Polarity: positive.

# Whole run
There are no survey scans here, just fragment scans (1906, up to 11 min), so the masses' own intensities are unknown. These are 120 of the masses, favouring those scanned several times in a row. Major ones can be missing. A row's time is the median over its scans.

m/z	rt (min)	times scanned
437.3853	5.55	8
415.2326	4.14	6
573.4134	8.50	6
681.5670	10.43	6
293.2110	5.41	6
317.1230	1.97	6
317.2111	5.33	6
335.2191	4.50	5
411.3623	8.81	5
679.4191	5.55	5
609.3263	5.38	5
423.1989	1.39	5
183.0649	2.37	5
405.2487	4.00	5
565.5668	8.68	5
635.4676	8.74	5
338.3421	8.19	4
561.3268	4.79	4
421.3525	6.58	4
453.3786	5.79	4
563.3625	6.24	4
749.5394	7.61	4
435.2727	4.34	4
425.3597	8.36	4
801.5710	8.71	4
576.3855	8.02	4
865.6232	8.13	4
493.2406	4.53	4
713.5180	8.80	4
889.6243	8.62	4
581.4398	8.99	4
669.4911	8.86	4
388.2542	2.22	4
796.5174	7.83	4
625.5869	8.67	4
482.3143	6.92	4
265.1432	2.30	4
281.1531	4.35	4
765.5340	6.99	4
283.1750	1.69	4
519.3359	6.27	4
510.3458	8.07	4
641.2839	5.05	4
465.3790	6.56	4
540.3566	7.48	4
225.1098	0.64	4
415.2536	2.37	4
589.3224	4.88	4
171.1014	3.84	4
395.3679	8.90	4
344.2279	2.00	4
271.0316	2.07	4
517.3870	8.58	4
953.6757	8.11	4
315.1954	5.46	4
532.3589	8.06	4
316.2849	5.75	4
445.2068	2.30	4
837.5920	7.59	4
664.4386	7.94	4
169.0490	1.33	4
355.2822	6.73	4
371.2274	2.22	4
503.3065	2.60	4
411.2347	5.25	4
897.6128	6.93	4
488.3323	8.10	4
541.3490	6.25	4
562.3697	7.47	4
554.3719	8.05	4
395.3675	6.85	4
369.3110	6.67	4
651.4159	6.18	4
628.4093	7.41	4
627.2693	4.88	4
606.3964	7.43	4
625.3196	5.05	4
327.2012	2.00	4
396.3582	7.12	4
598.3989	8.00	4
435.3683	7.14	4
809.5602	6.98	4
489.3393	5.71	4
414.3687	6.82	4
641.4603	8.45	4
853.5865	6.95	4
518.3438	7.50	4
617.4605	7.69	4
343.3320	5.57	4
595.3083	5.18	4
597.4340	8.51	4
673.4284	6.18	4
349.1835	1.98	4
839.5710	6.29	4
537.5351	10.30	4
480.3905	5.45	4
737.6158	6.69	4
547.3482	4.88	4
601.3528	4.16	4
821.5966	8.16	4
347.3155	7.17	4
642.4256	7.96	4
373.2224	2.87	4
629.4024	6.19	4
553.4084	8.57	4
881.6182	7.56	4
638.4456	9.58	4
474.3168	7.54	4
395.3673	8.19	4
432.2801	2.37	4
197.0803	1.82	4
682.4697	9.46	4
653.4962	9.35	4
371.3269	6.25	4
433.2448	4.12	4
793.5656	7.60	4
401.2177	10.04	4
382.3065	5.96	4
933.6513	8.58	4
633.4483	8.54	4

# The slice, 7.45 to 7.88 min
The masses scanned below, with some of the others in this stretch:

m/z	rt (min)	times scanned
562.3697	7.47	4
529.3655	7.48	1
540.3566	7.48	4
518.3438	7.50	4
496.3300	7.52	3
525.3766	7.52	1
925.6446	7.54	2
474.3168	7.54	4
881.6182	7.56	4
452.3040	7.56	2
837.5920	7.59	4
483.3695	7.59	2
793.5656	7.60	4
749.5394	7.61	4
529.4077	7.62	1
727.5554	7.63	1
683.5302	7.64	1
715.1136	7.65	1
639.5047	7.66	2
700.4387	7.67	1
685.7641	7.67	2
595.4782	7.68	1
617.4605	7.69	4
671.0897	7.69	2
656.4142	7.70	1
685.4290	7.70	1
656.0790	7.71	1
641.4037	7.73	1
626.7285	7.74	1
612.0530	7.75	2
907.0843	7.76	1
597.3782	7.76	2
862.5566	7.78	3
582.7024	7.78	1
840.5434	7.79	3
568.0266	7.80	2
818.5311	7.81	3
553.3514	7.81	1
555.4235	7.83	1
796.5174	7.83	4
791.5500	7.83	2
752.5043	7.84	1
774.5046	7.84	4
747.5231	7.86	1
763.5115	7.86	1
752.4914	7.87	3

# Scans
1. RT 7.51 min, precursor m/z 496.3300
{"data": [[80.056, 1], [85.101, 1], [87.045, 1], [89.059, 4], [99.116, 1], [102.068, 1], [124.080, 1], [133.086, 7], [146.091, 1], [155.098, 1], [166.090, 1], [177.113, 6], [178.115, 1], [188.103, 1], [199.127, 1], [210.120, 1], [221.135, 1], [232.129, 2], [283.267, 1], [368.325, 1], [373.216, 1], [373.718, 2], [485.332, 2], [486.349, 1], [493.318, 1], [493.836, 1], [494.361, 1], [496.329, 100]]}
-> By mass alone: 133.086 C6H13O3+, 89.059 C4H9O2+, 87.045 C4H7O2+, 85.101 C6H13+. Commonly read as 133.086 (polyethylene glycol unit), 89.059 (polyethylene glycol unit), though other structures fit. Formula: undetermined. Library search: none.

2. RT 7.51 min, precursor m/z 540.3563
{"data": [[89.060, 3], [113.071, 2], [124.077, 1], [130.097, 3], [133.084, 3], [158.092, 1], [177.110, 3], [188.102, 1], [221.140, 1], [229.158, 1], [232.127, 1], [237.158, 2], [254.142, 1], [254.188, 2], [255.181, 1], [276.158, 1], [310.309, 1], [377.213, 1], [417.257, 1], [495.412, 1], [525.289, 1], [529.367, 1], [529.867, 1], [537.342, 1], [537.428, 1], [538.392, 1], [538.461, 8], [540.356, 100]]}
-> By mass alone: 158.092 C6H12N3O2+, 130.097 C5H12N3O+, 113.071 C5H9N2O+. Formula: undetermined. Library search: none.

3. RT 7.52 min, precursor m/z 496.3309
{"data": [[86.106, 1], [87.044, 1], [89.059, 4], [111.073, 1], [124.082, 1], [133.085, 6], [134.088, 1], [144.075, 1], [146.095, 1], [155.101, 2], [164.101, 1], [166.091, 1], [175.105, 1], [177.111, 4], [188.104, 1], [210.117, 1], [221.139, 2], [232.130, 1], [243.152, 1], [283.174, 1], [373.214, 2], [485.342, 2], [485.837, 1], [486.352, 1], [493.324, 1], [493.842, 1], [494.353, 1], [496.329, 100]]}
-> By mass alone: 89.059 C4H9O2+, 87.044 C4H7O2+. Commonly read as 89.059 (polyethylene glycol unit), though other structures fit. Formula: undetermined. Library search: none.

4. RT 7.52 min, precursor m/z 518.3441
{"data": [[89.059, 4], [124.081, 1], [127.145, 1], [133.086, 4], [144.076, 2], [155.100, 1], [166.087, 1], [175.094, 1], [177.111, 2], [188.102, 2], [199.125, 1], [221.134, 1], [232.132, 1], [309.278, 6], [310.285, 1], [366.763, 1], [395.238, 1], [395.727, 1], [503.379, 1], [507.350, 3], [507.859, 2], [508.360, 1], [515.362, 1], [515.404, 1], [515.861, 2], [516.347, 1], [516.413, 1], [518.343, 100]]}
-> By mass alone: 144.076 C5H10N3O2+, 133.086 C6H13O3+. Commonly read as 133.086 (polyethylene glycol unit), though other structures fit. Formula: undetermined. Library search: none.

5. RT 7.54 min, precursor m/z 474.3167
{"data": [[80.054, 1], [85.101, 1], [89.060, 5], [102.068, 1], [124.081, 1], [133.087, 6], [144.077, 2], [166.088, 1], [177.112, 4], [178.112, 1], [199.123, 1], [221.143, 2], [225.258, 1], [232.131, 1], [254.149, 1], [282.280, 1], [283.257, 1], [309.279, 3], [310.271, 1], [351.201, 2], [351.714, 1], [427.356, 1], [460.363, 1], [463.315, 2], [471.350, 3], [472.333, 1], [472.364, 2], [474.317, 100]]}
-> By mass alone: 144.077 C5H10N3O2+, 89.060 C4H9O2+, 85.101 C6H13+. Commonly read as 89.060 (polyethylene glycol unit), though other structures fit. Formula: undetermined. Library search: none.

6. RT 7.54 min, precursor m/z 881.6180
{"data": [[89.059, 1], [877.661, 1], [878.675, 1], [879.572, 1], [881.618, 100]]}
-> Ion formula probably C44H90NaO15+. Another ion of the same compound would help confirm this.

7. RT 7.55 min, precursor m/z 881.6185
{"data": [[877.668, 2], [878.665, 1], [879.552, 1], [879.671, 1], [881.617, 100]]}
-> Ion formula probably C44H90NaO15+. Another ion of the same compound would help confirm this.

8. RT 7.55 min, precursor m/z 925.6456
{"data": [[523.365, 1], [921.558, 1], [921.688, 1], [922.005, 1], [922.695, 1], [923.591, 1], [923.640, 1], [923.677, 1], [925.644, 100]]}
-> Ion formula probably C46H94NaO16+. Another ion of the same compound would help confirm this.

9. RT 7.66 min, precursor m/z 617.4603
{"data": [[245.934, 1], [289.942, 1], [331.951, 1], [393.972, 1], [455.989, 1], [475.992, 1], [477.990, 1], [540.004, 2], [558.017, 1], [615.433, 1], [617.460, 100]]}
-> Ion formula probably C32H66NaO9+. Another ion of the same compound would help confirm this.

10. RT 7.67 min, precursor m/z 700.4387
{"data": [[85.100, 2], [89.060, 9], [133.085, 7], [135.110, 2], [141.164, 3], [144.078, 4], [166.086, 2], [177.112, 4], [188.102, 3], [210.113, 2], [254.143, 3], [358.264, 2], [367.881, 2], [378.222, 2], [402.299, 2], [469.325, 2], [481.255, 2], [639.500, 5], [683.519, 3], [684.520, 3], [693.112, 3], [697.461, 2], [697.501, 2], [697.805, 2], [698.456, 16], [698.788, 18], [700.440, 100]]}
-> By mass alone: 141.164 C10H21+, 89.060 C4H9O2+. Commonly read as 89.060 (polyethylene glycol unit), though other structures fit. Formula: undetermined. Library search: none.

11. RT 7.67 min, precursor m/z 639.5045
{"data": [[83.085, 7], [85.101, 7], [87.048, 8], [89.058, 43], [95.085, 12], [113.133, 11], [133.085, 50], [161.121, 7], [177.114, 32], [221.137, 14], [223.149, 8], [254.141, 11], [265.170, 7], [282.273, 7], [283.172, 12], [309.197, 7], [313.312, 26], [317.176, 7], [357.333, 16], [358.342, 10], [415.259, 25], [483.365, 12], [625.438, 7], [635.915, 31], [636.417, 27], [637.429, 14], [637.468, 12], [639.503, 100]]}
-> C34H71O10+; most likely C34H70O10 as [M+H]+. No structure assigned.

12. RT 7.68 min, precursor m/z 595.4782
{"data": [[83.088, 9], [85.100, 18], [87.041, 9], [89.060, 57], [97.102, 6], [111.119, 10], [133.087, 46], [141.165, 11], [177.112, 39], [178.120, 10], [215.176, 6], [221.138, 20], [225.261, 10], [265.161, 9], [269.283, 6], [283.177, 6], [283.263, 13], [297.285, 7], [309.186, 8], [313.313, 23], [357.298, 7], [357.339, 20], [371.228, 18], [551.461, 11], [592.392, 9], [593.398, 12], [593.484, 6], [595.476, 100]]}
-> C32H67O9+; most likely C32H66O9 as [M+H]+. No structure assigned. This scan alone may not settle the call.
Ranked candidates for C32H66O9 [M+H]+:
  0.31 CCCCCCCCCCCCCCCCOCCOCCOCCOCCOCCOCCOCCOCCO
  0.69 something else
Fragment ions:
  269.283 = C18H37O+
  283.263 = C18H35O2+
  371.228 = C16H35O9+
  595.476 = C32H67O9+ (precursor)

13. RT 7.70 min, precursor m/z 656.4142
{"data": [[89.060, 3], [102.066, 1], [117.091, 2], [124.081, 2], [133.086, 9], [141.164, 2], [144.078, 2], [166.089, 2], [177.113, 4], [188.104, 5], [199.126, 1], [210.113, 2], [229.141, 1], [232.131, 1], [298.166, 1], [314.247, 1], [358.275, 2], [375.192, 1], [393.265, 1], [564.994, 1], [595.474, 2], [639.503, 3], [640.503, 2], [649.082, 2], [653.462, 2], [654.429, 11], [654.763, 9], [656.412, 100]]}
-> By mass alone: 141.164 C10H21+, 133.086 C6H13O3+, 117.091 C6H13O2+, 89.060 C4H9O2+. Commonly read as 133.086 (polyethylene glycol unit), 89.060 (polyethylene glycol unit), though other structures fit. Formula: undetermined. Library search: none.

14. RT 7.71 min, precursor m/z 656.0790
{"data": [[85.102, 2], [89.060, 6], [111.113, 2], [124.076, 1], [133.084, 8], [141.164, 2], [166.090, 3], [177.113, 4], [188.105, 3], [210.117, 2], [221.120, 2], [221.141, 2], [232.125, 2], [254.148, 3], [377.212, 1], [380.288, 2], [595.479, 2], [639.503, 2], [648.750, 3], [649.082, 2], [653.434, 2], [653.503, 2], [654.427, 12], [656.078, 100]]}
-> By mass alone: 141.164 C10H21+, 124.076 C7H10NO+, 89.060 C4H9O2+, 85.102 C6H13+. Commonly read as 89.060 (polyethylene glycol unit), though other structures fit. Formula: undetermined. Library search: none.

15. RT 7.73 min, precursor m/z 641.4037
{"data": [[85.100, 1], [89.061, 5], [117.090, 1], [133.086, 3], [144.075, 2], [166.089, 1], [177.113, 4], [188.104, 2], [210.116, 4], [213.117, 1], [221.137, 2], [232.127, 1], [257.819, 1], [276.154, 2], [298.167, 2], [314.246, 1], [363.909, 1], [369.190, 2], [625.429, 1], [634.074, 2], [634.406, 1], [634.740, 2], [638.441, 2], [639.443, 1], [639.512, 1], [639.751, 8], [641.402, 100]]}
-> Ion formula probably C36H58NaO8+. This scan alone may not settle the call.

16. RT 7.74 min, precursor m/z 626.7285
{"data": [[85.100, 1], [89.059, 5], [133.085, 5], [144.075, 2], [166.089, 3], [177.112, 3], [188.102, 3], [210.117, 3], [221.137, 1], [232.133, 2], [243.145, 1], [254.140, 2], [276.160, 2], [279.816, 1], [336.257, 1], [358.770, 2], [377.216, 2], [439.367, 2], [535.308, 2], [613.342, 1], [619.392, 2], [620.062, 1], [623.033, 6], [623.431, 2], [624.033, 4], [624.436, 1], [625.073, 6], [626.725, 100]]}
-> By mass alone: 89.059 C4H9O2+, 85.100 C6H13+. Commonly read as 89.059 (polyethylene glycol unit), though other structures fit. Formula: undetermined. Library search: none.

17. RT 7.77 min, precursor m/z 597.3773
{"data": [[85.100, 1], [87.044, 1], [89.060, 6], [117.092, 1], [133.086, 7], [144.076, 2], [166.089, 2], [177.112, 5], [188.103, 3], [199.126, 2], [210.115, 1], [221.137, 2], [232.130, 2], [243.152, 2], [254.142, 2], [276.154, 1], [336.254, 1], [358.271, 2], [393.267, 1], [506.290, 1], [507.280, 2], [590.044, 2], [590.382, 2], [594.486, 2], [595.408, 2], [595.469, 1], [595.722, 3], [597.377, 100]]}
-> By mass alone: 133.086 C6H13O3+, 89.060 C4H9O2+, 87.044 C4H7O2+. Commonly read as 133.086 (polyethylene glycol unit), 89.060 (polyethylene glycol unit), though other structures fit. Formula: undetermined. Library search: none.

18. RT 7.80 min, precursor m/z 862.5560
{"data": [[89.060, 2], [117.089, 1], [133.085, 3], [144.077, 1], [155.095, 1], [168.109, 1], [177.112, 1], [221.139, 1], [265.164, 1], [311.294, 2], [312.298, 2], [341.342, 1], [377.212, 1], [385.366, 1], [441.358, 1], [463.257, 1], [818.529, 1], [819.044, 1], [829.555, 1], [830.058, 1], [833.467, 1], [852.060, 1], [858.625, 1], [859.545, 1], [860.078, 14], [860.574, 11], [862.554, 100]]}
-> By mass alone: 144.077 C5H10N3O2+, 89.060 C4H9O2+. Commonly read as 89.060 (polyethylene glycol unit), though other structures fit. Formula: undetermined. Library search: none.

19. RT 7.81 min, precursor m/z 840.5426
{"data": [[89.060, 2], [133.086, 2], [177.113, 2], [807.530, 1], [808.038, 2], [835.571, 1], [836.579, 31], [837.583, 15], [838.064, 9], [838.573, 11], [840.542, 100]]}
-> By mass alone: 133.086 C6H13O3+, 89.060 C4H9O2+. Formula: undetermined. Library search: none.

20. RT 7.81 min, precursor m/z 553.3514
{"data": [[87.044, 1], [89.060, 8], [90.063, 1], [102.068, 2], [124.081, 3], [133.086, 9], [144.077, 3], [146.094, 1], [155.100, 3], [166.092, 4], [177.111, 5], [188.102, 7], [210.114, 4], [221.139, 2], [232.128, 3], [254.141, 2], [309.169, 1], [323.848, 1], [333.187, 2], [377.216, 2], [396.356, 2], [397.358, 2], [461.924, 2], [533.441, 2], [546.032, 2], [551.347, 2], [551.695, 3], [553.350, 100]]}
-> Ion formula probably C32H50NaO6+. This scan alone may not settle the call.

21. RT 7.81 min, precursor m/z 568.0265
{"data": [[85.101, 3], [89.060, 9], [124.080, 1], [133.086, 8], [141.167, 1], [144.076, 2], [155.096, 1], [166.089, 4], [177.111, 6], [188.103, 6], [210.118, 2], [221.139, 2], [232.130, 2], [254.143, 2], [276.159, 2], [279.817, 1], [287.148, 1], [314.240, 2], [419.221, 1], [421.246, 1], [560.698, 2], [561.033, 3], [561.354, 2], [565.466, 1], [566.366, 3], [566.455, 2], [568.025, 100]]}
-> By mass alone: 144.076 C5H10N3O2+, 133.086 C6H13O3+, 89.060 C4H9O2+, 85.101 C6H13+. Commonly read as 133.086 (polyethylene glycol unit), 89.060 (polyethylene glycol unit), though other structures fit. Formula: undetermined. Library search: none.

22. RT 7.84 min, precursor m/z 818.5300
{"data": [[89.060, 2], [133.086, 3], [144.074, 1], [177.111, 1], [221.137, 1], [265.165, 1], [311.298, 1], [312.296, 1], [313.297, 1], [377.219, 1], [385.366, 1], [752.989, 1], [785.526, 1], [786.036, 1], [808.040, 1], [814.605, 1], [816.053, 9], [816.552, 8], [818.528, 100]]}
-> Ion formula probably C46H77NO9P+. This scan alone may not settle the call.

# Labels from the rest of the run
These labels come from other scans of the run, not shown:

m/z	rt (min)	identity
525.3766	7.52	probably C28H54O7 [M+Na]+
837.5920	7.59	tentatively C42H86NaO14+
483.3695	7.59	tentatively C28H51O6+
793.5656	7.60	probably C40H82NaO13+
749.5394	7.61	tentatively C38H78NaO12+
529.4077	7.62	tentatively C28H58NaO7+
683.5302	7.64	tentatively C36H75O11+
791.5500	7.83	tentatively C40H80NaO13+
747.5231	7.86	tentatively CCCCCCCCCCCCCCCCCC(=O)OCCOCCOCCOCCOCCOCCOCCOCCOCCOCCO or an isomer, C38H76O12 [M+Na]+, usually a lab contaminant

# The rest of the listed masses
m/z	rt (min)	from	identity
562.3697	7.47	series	likely an ethoxylated polymer, in a series with steps of C2H4O
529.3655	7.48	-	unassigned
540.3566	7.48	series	likely an ethoxylated polymer, in a series with steps of C2H4O
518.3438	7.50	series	likely an ethoxylated polymer, in a series with steps of C2H4O
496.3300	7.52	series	likely an ethoxylated polymer, in a series with steps of C2H4O
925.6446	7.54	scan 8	tentatively C46H94NaO16+
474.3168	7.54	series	likely an ethoxylated polymer, in a series with steps of C2H4O
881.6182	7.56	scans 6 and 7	tentatively C44H90NaO15+
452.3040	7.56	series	likely an ethoxylated polymer, in a series with steps of C2H4O
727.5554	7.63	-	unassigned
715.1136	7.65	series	likely an ethoxylated polymer, in a series with steps of C2H4O
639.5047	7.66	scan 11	probably C34H70O10 [M+H]+
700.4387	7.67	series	likely an ethoxylated polymer, in a series with steps of C2H4O
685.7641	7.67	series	likely an ethoxylated polymer, in a series with steps of C2H4O
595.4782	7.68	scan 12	probably C32H66O9 [M+H]+
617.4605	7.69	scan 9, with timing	probably [M+Na]+ of the molecule that gives 595.4782 (C32H66O9)
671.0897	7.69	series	likely an ethoxylated polymer, in a series with steps of C2H4O
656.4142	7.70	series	likely an ethoxylated polymer, in a series with steps of C2H4O
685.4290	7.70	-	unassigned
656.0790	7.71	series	likely an ethoxylated polymer, in a series with steps of C2H4O
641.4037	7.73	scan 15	tentatively C36H58NaO8+, in a PEG-type series, so probably a contaminant
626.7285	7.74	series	likely an ethoxylated polymer, in a series with steps of C2H4O
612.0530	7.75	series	likely an ethoxylated polymer, in a series with steps of C2H4O
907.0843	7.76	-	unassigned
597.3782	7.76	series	likely an ethoxylated polymer, in a series with steps of C2H4O
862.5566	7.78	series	likely an ethoxylated polymer, in a series with steps of C2H4O
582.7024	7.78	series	likely an ethoxylated polymer, in a series with steps of C2H4O
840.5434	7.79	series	likely an ethoxylated polymer, in a series with steps of C2H4O
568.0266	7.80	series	likely an ethoxylated polymer, in a series with steps of C2H4O
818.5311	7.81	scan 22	tentatively C46H77NO9P+, in a PEG-type series, so probably a contaminant
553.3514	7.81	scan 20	tentatively C32H50NaO6+, in a PEG-type series, so probably a contaminant
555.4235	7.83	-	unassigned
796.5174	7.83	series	likely an ethoxylated polymer, in a series with steps of C2H4O
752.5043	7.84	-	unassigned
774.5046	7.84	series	likely an ethoxylated polymer, in a series with steps of C2H4O
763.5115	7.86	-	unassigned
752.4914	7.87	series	likely an ethoxylated polymer, in a series with steps of C2H4O

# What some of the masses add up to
- At 7.68 min, 2 masses probably come from one molecule, C32H66O9: 595.4782 [M+H]+ and 617.4605 [M+Na]+.